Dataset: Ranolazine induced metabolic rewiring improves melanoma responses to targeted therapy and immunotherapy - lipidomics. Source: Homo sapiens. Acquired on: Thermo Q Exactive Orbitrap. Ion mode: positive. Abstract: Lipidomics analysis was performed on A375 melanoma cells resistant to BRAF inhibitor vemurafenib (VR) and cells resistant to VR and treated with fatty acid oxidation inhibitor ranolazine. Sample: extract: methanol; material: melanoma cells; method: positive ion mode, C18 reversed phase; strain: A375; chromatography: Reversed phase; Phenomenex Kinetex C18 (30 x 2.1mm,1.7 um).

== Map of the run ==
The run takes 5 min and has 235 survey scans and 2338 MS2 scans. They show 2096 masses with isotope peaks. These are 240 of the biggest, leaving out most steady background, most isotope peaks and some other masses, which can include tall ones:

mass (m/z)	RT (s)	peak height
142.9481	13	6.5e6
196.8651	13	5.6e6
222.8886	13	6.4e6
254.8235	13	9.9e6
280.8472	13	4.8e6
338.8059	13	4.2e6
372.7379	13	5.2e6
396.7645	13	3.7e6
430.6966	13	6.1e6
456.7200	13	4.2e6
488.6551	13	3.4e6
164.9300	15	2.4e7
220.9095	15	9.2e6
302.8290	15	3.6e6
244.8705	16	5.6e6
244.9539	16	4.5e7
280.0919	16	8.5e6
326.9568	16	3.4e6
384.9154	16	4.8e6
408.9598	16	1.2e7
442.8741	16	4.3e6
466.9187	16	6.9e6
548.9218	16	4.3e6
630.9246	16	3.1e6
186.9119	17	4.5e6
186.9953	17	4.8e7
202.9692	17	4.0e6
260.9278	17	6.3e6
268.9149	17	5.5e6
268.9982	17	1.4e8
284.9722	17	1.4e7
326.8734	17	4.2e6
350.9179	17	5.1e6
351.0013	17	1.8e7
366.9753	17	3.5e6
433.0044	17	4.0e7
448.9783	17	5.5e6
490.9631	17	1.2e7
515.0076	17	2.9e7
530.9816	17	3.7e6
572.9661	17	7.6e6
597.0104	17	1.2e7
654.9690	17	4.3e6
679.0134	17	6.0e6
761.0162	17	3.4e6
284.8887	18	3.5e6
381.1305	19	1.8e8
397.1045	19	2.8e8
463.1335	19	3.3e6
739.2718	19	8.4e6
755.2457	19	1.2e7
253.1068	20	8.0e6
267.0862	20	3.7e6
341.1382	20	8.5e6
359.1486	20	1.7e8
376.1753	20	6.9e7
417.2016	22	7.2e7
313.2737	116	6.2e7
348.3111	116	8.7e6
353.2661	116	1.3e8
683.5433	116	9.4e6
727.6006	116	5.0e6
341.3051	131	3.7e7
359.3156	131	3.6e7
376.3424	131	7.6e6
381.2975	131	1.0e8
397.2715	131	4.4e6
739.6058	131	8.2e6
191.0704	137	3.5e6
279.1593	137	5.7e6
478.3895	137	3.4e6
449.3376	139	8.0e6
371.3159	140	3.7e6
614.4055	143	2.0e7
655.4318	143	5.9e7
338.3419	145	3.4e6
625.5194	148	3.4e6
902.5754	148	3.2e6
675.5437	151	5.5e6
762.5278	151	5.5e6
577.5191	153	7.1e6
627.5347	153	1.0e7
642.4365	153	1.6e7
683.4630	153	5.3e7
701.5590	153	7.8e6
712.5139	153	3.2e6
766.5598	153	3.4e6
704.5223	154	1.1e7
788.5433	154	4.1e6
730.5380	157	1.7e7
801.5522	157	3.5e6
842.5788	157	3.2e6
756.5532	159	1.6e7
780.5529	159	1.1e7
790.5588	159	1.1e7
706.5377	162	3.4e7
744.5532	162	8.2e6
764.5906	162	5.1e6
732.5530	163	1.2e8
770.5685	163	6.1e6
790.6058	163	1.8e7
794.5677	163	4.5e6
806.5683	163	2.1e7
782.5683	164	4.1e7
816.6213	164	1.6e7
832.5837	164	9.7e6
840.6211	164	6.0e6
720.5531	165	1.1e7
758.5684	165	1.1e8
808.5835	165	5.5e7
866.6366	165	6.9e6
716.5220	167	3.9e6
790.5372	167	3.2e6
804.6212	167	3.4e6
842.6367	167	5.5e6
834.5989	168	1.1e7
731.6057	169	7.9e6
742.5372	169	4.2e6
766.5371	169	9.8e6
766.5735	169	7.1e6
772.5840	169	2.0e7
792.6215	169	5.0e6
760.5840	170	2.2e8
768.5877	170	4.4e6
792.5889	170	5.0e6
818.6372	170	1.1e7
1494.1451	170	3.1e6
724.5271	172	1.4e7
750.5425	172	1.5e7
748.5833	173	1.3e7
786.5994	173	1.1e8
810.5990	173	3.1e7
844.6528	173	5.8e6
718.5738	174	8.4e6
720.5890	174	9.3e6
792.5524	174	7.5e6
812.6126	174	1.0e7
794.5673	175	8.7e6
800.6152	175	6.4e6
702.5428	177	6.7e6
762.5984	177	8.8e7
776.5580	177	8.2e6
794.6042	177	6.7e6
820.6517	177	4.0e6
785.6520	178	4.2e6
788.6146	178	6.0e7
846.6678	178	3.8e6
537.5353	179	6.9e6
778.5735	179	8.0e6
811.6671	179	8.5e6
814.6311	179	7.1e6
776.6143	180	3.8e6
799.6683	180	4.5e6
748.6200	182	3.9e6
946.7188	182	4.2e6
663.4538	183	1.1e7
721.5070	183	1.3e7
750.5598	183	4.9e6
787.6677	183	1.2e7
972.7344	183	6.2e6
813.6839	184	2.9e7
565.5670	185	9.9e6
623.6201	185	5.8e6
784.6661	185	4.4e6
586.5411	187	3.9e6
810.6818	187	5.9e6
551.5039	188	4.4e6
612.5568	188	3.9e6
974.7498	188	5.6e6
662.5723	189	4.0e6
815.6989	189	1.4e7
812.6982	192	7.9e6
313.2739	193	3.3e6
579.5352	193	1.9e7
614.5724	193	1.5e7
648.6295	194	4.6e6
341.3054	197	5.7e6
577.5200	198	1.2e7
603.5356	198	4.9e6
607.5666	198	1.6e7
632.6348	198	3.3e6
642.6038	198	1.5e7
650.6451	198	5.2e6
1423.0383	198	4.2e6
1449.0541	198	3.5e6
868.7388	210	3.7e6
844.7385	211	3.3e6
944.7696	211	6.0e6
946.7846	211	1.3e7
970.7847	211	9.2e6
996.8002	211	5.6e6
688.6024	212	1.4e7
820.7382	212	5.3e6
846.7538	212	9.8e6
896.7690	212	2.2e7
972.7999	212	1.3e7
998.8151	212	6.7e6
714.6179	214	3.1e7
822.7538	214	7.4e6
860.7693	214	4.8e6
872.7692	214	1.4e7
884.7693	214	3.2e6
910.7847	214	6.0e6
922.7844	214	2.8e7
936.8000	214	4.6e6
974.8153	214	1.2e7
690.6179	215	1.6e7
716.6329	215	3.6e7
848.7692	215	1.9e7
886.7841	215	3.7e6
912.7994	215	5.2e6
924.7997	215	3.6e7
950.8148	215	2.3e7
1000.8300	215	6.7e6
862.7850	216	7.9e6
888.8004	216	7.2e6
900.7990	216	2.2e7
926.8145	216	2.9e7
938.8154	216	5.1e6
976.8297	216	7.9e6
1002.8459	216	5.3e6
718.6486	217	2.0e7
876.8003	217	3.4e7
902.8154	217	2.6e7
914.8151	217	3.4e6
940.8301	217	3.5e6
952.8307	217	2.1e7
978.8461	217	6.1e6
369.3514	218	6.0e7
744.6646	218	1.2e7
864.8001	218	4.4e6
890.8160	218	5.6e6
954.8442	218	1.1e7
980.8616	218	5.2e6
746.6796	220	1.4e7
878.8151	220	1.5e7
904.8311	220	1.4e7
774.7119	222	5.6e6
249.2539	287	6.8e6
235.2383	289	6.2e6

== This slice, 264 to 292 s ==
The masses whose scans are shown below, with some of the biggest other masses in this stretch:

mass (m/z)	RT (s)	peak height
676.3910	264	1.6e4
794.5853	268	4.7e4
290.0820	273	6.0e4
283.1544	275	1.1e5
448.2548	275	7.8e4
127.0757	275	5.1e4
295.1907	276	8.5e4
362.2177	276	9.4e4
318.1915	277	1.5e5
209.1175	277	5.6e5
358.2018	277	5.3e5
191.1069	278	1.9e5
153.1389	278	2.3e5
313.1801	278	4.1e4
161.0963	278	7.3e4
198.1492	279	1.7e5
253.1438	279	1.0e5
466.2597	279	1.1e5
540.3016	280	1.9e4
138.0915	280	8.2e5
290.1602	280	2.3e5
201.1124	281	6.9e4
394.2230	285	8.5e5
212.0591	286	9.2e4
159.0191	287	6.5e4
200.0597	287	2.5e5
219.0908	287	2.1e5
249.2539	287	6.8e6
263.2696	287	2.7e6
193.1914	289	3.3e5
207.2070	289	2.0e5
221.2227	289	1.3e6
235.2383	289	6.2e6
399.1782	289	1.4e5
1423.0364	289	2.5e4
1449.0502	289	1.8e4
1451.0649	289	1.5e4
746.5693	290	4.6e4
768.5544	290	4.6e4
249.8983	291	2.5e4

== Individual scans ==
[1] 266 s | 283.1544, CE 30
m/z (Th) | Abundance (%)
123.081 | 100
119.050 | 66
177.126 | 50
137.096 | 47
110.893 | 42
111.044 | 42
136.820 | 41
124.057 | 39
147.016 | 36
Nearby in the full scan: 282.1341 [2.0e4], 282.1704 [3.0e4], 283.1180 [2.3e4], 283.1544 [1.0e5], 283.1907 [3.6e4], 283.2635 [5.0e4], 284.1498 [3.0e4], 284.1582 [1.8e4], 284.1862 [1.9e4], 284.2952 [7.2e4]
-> Ion formula probably C15H23O5+. This scan alone may not settle the call. The spectrum may be mixed.

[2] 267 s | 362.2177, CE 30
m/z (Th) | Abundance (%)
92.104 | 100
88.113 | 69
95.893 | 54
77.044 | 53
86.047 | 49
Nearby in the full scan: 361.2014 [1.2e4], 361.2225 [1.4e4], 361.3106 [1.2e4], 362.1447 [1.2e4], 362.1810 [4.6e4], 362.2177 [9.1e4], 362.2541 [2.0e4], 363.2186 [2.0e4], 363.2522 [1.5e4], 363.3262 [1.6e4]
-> Ion formula probably C17H32NO7+. This scan alone may not settle the call. Some main peaks are unassigned, so the spectrum may be mixed.

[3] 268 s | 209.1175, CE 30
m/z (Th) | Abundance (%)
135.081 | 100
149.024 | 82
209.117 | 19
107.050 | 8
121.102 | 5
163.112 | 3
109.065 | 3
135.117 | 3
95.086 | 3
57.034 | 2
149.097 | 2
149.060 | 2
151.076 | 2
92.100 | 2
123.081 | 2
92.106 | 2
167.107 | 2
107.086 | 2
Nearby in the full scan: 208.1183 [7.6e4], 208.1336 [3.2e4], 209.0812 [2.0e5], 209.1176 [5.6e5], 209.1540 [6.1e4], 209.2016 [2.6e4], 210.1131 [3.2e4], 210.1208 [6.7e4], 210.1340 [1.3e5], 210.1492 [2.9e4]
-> Ion formula C12H17O3+; adduct and structure open. May be an in-source fragment. Confidence 0.99.
Peak assignments: 209.117 C12H17O3+ precursor; 135.081 C9H11O+ loss of C3H6O2; 121.102 C9H13+ loss of C3H4O3; 107.050 C7H7O+

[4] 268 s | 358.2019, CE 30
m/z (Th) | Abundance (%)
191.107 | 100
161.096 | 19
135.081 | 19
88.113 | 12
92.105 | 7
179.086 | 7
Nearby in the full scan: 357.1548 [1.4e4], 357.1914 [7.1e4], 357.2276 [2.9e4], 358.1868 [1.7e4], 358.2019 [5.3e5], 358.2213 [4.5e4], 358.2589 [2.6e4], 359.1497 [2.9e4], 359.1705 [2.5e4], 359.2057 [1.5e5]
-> Ion formula C21H28NO4+; adduct and structure open. This scan alone may not settle the call.

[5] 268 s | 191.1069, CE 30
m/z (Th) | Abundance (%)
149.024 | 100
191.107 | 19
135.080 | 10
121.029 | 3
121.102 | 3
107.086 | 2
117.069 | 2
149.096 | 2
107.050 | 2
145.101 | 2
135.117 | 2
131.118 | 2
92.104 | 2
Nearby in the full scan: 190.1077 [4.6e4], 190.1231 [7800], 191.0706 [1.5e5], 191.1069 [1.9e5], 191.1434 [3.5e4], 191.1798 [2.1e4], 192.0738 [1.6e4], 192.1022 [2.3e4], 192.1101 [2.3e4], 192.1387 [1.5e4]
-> Ion formula C12H15O2+; adduct and structure open. Another ion of the same compound would help confirm this. Some main peaks are unassigned, so the spectrum may be mixed. The spectrum may be mixed.

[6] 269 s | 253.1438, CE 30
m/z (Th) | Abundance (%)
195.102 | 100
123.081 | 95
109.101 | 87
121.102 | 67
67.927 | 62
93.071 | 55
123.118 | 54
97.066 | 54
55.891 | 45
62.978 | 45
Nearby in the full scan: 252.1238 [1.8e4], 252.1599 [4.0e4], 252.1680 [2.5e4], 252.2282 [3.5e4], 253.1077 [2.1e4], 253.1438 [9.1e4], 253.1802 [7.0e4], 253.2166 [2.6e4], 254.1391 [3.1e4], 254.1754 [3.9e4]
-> Ion C14H21O4+, likely [M+H]+ of C14H20O4; structure open. This scan alone may not settle the call. Confidence 0.77. The spectrum may be mixed.
Ranked candidates for C14H20O4 [M+H]+: dimethyl adamantane-1,3-dicarboxylate, COC(=O)C12CC3CC(C1)CC(C(=O)OC)(C3)C2 (11%); CC12C=CC(=O)C(C)(C)C1CC(C=CCO)OO2 (4%); other (85%)
Peak assignments: 123.118 C9H15+; 123.081 C8H11O+; 121.102 C9H13+; 109.101 C8H13+; 97.066 C6H9O+; 93.071 C7H9+

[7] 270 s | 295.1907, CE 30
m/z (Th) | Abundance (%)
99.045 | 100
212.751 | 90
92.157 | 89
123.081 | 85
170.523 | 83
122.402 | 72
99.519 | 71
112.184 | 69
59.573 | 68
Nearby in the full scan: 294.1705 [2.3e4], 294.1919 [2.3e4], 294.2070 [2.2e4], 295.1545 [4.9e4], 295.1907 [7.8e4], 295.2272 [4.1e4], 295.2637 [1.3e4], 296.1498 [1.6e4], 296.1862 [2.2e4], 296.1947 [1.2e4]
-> Ion formula probably C17H27O4+. Some main peaks are unassigned, so the spectrum may be mixed. The spectrum may be mixed.

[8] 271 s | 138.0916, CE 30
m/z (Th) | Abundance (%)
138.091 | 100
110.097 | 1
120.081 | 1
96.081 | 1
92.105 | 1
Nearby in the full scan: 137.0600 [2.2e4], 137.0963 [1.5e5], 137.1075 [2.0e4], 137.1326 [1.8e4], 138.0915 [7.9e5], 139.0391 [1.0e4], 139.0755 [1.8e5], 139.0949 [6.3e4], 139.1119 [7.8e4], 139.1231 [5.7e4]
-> Ion formula C8H12NO+; adduct and structure open. Confidence 1.00.
Peak assignments: 138.091 C8H12NO+ precursor; 120.081 C8H10N+ loss of H2O; 110.097 C7H12N+ loss of CO; 96.081 C6H10N+ loss of C2H2O

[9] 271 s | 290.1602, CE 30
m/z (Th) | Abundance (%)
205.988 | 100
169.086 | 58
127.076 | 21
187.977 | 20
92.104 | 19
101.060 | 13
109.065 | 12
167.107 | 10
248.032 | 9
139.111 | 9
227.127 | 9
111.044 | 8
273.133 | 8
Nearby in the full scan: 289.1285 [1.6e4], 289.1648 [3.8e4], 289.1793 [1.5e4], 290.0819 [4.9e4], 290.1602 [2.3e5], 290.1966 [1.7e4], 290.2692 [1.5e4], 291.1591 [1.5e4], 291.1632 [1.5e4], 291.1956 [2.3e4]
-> Ion formula probably C13H24NO6+. This spectrum alone may not be enough to confirm it. Some main peaks are unassigned, so the spectrum may be mixed.

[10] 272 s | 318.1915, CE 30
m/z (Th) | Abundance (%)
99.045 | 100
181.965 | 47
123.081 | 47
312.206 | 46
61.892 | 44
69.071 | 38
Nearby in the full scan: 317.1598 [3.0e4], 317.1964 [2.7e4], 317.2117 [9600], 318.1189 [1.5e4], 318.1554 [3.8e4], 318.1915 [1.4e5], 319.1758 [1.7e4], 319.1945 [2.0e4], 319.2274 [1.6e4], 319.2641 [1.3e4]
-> Ion formula probably C15H28NO6+. This scan alone may not settle the call. Confidence 0.87.
Peak assignments: 123.081 C8H11O+; 99.045 C5H7O2+; 69.071 C5H9+

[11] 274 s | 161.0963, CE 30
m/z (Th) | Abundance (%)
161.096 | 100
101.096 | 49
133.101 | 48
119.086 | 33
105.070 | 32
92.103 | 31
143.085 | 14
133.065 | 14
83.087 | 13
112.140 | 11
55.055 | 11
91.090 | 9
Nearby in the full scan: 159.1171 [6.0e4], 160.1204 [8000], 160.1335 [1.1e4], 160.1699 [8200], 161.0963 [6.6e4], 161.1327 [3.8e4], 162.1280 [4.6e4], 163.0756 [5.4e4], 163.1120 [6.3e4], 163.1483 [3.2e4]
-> Ion formula C11H13O+; adduct and structure open. Confidence 1.00.
Peak assignments: 161.096 C11H13O+ precursor; 133.101 C10H13+ loss of CO; 133.065 C9H9O+ loss of C2H4; 119.086 C9H11+ loss of C2H2O; 105.070 C8H9+ loss of C3H4O; 55.055 C4H7+

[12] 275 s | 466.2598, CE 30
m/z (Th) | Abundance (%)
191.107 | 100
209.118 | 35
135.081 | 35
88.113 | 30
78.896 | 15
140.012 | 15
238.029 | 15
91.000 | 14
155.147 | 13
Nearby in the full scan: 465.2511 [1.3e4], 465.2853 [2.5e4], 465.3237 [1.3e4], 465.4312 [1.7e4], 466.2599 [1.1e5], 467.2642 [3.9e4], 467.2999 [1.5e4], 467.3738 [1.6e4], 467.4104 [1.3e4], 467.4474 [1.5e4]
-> Ion formula C28H36NO5+; adduct and structure open. This scan alone may not settle the call. Confidence 0.91.
Peak assignments: 209.118 C12H17O3+; 191.107 C12H15O2+; 140.012 C6H4O4+•; 135.081 C9H11O+

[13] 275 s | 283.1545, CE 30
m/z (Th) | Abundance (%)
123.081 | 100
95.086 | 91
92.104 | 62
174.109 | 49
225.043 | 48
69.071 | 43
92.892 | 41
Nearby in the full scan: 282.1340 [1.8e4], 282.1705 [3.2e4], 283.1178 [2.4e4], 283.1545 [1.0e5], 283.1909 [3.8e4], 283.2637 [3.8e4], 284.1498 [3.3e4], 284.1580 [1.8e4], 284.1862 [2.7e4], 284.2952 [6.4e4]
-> Ion formula probably C15H23O5+. Confidence 0.51. The spectrum may be mixed.
Peak assignments: 123.081 C8H11O+; 95.086 C7H11+; 69.071 C5H9+

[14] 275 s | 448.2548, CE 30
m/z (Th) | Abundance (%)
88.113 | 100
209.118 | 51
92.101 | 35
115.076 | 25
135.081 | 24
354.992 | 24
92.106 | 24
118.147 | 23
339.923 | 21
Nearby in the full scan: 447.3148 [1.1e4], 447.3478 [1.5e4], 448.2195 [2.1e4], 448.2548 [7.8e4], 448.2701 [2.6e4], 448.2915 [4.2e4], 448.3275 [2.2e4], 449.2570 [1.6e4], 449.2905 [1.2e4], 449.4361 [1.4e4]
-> Fragments with one fitting formula: 115.076 C6H11O2+, 88.113 C5H14N+. The spectrum may be mixed.

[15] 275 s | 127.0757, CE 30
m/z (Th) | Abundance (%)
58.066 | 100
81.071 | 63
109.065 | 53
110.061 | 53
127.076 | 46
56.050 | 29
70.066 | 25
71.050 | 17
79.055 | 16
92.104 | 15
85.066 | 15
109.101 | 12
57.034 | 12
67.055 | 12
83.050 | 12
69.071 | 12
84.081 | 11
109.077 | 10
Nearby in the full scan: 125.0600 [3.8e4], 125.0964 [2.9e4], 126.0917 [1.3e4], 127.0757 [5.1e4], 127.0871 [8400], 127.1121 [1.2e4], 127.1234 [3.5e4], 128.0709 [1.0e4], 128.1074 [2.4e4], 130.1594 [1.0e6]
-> Mass differences fit H2O to 109.065, CH2O2 to 81.071. Fragments with one fitting formula: 109.065 C7H9O+, 85.066 C5H9O+, 83.050 C5H7O+, 81.071 C6H9+, 79.055 C6H7+, 71.050 C4H7O+, 70.066 C4H8N+, 69.071 C5H9+, 67.055 C5H7+, 58.066 C3H8N+, 57.034 C3H5O+, 56.050 C3H6N+. Often a marker: 70.066 (proline immonium); isomers are possible. The spectrum may be mixed.

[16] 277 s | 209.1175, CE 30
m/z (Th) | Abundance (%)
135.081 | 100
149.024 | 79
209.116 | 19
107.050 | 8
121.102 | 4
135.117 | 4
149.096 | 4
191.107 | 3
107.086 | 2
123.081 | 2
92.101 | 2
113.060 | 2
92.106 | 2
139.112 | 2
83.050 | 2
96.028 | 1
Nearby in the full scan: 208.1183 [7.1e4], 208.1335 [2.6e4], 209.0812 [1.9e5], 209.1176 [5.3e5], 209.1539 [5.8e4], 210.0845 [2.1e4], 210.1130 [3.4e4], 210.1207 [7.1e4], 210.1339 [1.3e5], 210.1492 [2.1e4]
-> Ion formula C12H17O3+; adduct and structure open. May be an in-source fragment. Confidence 0.99.
Peak assignments: 209.116 C12H17O3+ precursor; 135.081 C9H11O+ loss of C3H6O2; 107.050 C7H7O+

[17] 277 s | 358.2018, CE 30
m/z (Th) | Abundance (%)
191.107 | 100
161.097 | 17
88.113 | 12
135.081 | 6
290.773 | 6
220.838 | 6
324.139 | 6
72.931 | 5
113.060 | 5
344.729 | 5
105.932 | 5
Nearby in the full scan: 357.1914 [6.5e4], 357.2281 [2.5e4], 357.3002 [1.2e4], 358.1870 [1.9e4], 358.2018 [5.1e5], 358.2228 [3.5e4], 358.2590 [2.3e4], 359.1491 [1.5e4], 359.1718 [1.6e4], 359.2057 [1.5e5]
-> Likely Bisphenol A diglycidyl ether, CC(C)(c1ccc(OCC2CO2)cc1)c1ccc(OCC2CO2)cc1 (C21H24O4, [M+NH4]+). Confidence 0.87. Likely class: Benzene and substituted derivatives.
Ranked candidates for C21H24O4 [M+NH4]+: Bisphenol A diglycidyl ether, CC(C)(c1ccc(OCC2CO2)cc1)c1ccc(OCC2CO2)cc1 (87%); other (13%)
Peak assignments: 191.107 C12H15O2+; 161.097 C11H13O+; 135.081 C9H11O+; 113.060 C6H9O2+

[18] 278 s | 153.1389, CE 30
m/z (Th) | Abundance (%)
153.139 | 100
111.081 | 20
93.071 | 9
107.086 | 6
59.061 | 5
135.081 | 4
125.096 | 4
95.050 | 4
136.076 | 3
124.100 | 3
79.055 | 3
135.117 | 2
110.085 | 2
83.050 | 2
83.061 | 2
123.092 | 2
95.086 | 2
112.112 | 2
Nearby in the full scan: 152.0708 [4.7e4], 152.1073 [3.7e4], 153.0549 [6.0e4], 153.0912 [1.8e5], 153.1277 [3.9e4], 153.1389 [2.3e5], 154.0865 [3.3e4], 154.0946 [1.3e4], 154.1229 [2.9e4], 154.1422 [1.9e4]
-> Ion formula probably C9H17N2+. The spectrum may be mixed.

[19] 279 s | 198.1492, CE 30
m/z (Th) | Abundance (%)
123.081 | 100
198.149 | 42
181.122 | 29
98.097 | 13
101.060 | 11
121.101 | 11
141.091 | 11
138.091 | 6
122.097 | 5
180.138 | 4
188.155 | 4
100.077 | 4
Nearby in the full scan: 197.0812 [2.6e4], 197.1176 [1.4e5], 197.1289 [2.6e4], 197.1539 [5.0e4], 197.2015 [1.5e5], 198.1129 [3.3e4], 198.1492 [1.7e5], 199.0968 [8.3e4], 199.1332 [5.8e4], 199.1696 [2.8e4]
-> Ion formula C11H20NO2+; adduct and structure open. Confidence 1.00.
Peak assignments: 198.149 C11H20NO2+ precursor; 141.091 C8H13O2+ loss of C3H7N; 123.081 C8H11O+ loss of C3H9NO; 122.097 C8H12N+ loss of C3H8O2; 121.101 C9H13+ loss of C2H7NO2; 101.060 C5H9O2+ loss of C6H11N; 98.097 C6H12N+

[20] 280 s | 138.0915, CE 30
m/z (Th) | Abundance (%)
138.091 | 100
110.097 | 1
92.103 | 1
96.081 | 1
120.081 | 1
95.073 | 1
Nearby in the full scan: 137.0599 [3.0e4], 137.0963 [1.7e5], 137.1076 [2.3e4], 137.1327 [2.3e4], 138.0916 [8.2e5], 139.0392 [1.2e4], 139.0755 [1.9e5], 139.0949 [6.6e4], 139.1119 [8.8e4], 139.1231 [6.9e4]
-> Ion formula C8H12NO+; adduct and structure open. Confidence 0.99.
Peak assignments: 138.091 C8H12NO+ precursor; 120.081 C8H10N+ loss of H2O; 110.097 C7H12N+ loss of CO; 96.081 C6H10N+ loss of C2H2O

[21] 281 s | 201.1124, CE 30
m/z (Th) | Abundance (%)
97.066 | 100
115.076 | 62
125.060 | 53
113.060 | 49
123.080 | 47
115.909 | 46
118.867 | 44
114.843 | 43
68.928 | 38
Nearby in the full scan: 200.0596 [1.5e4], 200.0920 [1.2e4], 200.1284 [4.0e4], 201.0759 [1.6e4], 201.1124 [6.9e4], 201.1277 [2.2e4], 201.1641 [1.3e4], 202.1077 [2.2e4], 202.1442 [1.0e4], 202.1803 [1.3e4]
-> Ion formula probably C10H17O4+. Confidence 0.74. The spectrum may be mixed.
Ranked candidates for C10H16O4 [M+H]+: CC=C1OC(OC)C2OC(C)(C)OC12 (20%); CC1(C)CC2OC(C)(C)OC2C(=O)O1 (8%); CC12CCC3(C)C(C)(OOC3(C)O1)O2 (6%); other (66%)
Peak assignments: 125.060 C7H9O2+ loss of C3H8O2; 123.080 C8H11O+ loss of C2H6O3; 115.076 C6H11O2+ loss of C4H6O2; 113.060 C6H9O2+ loss of C4H8O2; 97.066 C6H9O+

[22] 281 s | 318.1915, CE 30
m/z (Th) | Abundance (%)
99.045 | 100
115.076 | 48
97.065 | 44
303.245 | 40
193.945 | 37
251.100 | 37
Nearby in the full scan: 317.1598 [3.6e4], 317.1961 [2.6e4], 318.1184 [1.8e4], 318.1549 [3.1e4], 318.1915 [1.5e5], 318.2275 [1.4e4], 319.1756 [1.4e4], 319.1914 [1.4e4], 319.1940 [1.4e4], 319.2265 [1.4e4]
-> Ion formula probably C15H28NO6+. This scan alone may not settle the call. Confidence 0.87.
Peak assignments: 115.076 C6H11O2+; 99.045 C5H7O2+; 97.065 C6H9O+

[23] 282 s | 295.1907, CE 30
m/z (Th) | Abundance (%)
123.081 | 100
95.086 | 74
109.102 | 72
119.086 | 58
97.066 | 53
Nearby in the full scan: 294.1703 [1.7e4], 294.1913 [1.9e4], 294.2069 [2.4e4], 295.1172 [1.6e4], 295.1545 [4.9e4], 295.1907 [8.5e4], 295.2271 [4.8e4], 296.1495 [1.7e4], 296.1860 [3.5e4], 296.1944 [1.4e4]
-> Ion formula C17H27O4+; adduct and structure open. Confidence 0.97.
Peak assignments: 123.081 C8H11O+; 119.086 C9H11+; 109.102 C8H13+; 97.066 C6H9O+; 95.086 C7H11+

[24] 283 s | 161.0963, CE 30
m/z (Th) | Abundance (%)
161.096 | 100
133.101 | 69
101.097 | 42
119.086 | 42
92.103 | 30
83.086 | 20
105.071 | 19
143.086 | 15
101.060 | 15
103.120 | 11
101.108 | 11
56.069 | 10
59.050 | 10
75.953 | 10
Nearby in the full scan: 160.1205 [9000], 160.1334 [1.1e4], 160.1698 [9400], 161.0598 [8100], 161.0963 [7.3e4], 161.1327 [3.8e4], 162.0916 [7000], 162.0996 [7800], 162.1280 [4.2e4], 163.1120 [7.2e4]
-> Ion formula C11H13O+; adduct and structure open. Confidence 1.00.
Peak assignments: 161.096 C11H13O+ precursor; 143.086 C11H11+ loss of H2O; 133.101 C10H13+ loss of CO; 119.086 C9H11+ loss of C2H2O; 105.071 C8H9+ loss of C3H4O; 59.050 C3H7O+

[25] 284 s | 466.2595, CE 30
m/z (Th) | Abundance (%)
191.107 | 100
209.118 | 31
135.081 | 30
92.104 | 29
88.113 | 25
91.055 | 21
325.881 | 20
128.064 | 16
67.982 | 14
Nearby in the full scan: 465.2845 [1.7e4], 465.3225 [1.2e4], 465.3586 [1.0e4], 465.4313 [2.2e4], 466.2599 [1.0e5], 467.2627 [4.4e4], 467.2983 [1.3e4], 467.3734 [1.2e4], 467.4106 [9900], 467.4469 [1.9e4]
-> Ion formula probably C28H36NO5+. Another ion of the same compound would help confirm this.

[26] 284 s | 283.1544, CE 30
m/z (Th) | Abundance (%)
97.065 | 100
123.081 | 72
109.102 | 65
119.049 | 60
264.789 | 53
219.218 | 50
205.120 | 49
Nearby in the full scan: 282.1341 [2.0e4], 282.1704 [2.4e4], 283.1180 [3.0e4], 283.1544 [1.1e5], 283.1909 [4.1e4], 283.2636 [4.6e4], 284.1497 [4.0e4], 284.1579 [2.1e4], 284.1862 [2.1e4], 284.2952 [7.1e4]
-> Ion formula probably C15H23O5+. Confidence 0.70. The spectrum may be mixed.
Peak assignments: 123.081 C8H11O+; 119.049 C8H7O+; 109.102 C8H13+; 97.065 C6H9O+

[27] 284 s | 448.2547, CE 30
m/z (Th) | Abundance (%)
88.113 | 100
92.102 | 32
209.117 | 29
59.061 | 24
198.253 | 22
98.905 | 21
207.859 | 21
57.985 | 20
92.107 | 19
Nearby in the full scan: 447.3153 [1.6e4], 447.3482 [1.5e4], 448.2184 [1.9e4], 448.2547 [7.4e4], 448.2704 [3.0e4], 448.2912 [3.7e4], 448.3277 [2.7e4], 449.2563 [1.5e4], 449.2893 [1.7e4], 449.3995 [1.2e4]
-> Fragments with one fitting formula: 88.113 C5H14N+, 59.061 C2H7N2+. The spectrum may be mixed.

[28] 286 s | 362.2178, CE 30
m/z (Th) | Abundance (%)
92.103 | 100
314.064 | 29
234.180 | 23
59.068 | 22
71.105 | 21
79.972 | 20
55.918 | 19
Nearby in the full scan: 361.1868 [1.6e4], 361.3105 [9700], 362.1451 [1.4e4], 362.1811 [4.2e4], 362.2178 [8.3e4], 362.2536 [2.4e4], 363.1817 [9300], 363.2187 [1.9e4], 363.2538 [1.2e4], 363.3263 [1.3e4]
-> Ion formula probably C17H32NO7+. This scan alone may not settle the call. Some main peaks are unassigned, so the spectrum may be mixed. The spectrum may be mixed.

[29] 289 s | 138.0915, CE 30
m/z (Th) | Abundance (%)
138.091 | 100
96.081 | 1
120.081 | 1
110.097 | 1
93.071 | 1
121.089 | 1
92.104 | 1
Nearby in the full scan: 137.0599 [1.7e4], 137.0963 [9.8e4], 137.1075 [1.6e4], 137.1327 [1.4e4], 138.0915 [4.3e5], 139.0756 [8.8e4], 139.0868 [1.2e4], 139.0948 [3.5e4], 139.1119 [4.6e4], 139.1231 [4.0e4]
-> Ion formula C8H12NO+; adduct and structure open. Confidence 1.00.
Peak assignments: 138.091 C8H12NO+ precursor; 121.089 C8H11N+•; 120.081 C8H10N+ loss of H2O; 110.097 C7H12N+ loss of CO; 96.081 C6H10N+ loss of C2H2O; 93.071 C7H9+ loss of CH3NO

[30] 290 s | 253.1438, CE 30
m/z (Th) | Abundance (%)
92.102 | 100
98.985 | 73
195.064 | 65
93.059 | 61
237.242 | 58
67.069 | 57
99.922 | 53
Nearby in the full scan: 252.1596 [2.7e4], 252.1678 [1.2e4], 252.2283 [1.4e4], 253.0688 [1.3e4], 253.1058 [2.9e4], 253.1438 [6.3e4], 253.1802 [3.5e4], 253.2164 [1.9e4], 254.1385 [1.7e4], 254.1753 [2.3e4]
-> Ion formula probably C14H21O4+. This scan alone may not settle the call. Some main peaks are unassigned, so the spectrum may be mixed. The spectrum may be mixed.

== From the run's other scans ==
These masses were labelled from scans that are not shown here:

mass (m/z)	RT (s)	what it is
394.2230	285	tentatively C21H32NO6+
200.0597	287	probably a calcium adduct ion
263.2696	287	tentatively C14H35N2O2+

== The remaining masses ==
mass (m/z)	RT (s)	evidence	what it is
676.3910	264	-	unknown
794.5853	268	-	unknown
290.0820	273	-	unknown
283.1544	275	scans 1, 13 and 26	tentatively C15H23O5+ (the spectrum may be mixed)
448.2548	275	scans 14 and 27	unknown
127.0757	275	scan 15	unknown
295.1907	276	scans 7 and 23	tentatively C17H27O4+ (the spectrum may be mixed)
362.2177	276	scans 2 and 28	tentatively C17H32NO7+ (the spectrum may be mixed)
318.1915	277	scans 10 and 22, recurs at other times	tentatively C15H28NO6+ (perhaps background, or a peak's tail)
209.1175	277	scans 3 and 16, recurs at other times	C12H17O3+ (perhaps background, or a peak's tail)
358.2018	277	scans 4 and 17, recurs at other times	likely Bisphenol A diglycidyl ether, C21H24O4 [M+NH4]+, usually a lab contaminant (perhaps background, or a peak's tail)
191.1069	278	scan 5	probably C12H15O2+ (the spectrum may be mixed)
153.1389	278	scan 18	tentatively C9H17N2+ (the spectrum may be mixed)
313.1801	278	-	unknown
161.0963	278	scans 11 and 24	C11H13O+
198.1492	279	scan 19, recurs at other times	C11H20NO2+ (perhaps background, or a peak's tail)
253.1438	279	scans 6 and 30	probably C14H20O4 [M+H]+ (the spectrum may be mixed)
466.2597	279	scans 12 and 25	probably C28H36NO5+
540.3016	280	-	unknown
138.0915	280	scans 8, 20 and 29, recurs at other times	C8H12NO+ (perhaps background, or a peak's tail)
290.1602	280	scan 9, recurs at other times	tentatively C13H24NO6+ (the spectrum may be mixed) (perhaps background, or a peak's tail)
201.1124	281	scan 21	tentatively C10H17O4+ (the spectrum may be mixed)
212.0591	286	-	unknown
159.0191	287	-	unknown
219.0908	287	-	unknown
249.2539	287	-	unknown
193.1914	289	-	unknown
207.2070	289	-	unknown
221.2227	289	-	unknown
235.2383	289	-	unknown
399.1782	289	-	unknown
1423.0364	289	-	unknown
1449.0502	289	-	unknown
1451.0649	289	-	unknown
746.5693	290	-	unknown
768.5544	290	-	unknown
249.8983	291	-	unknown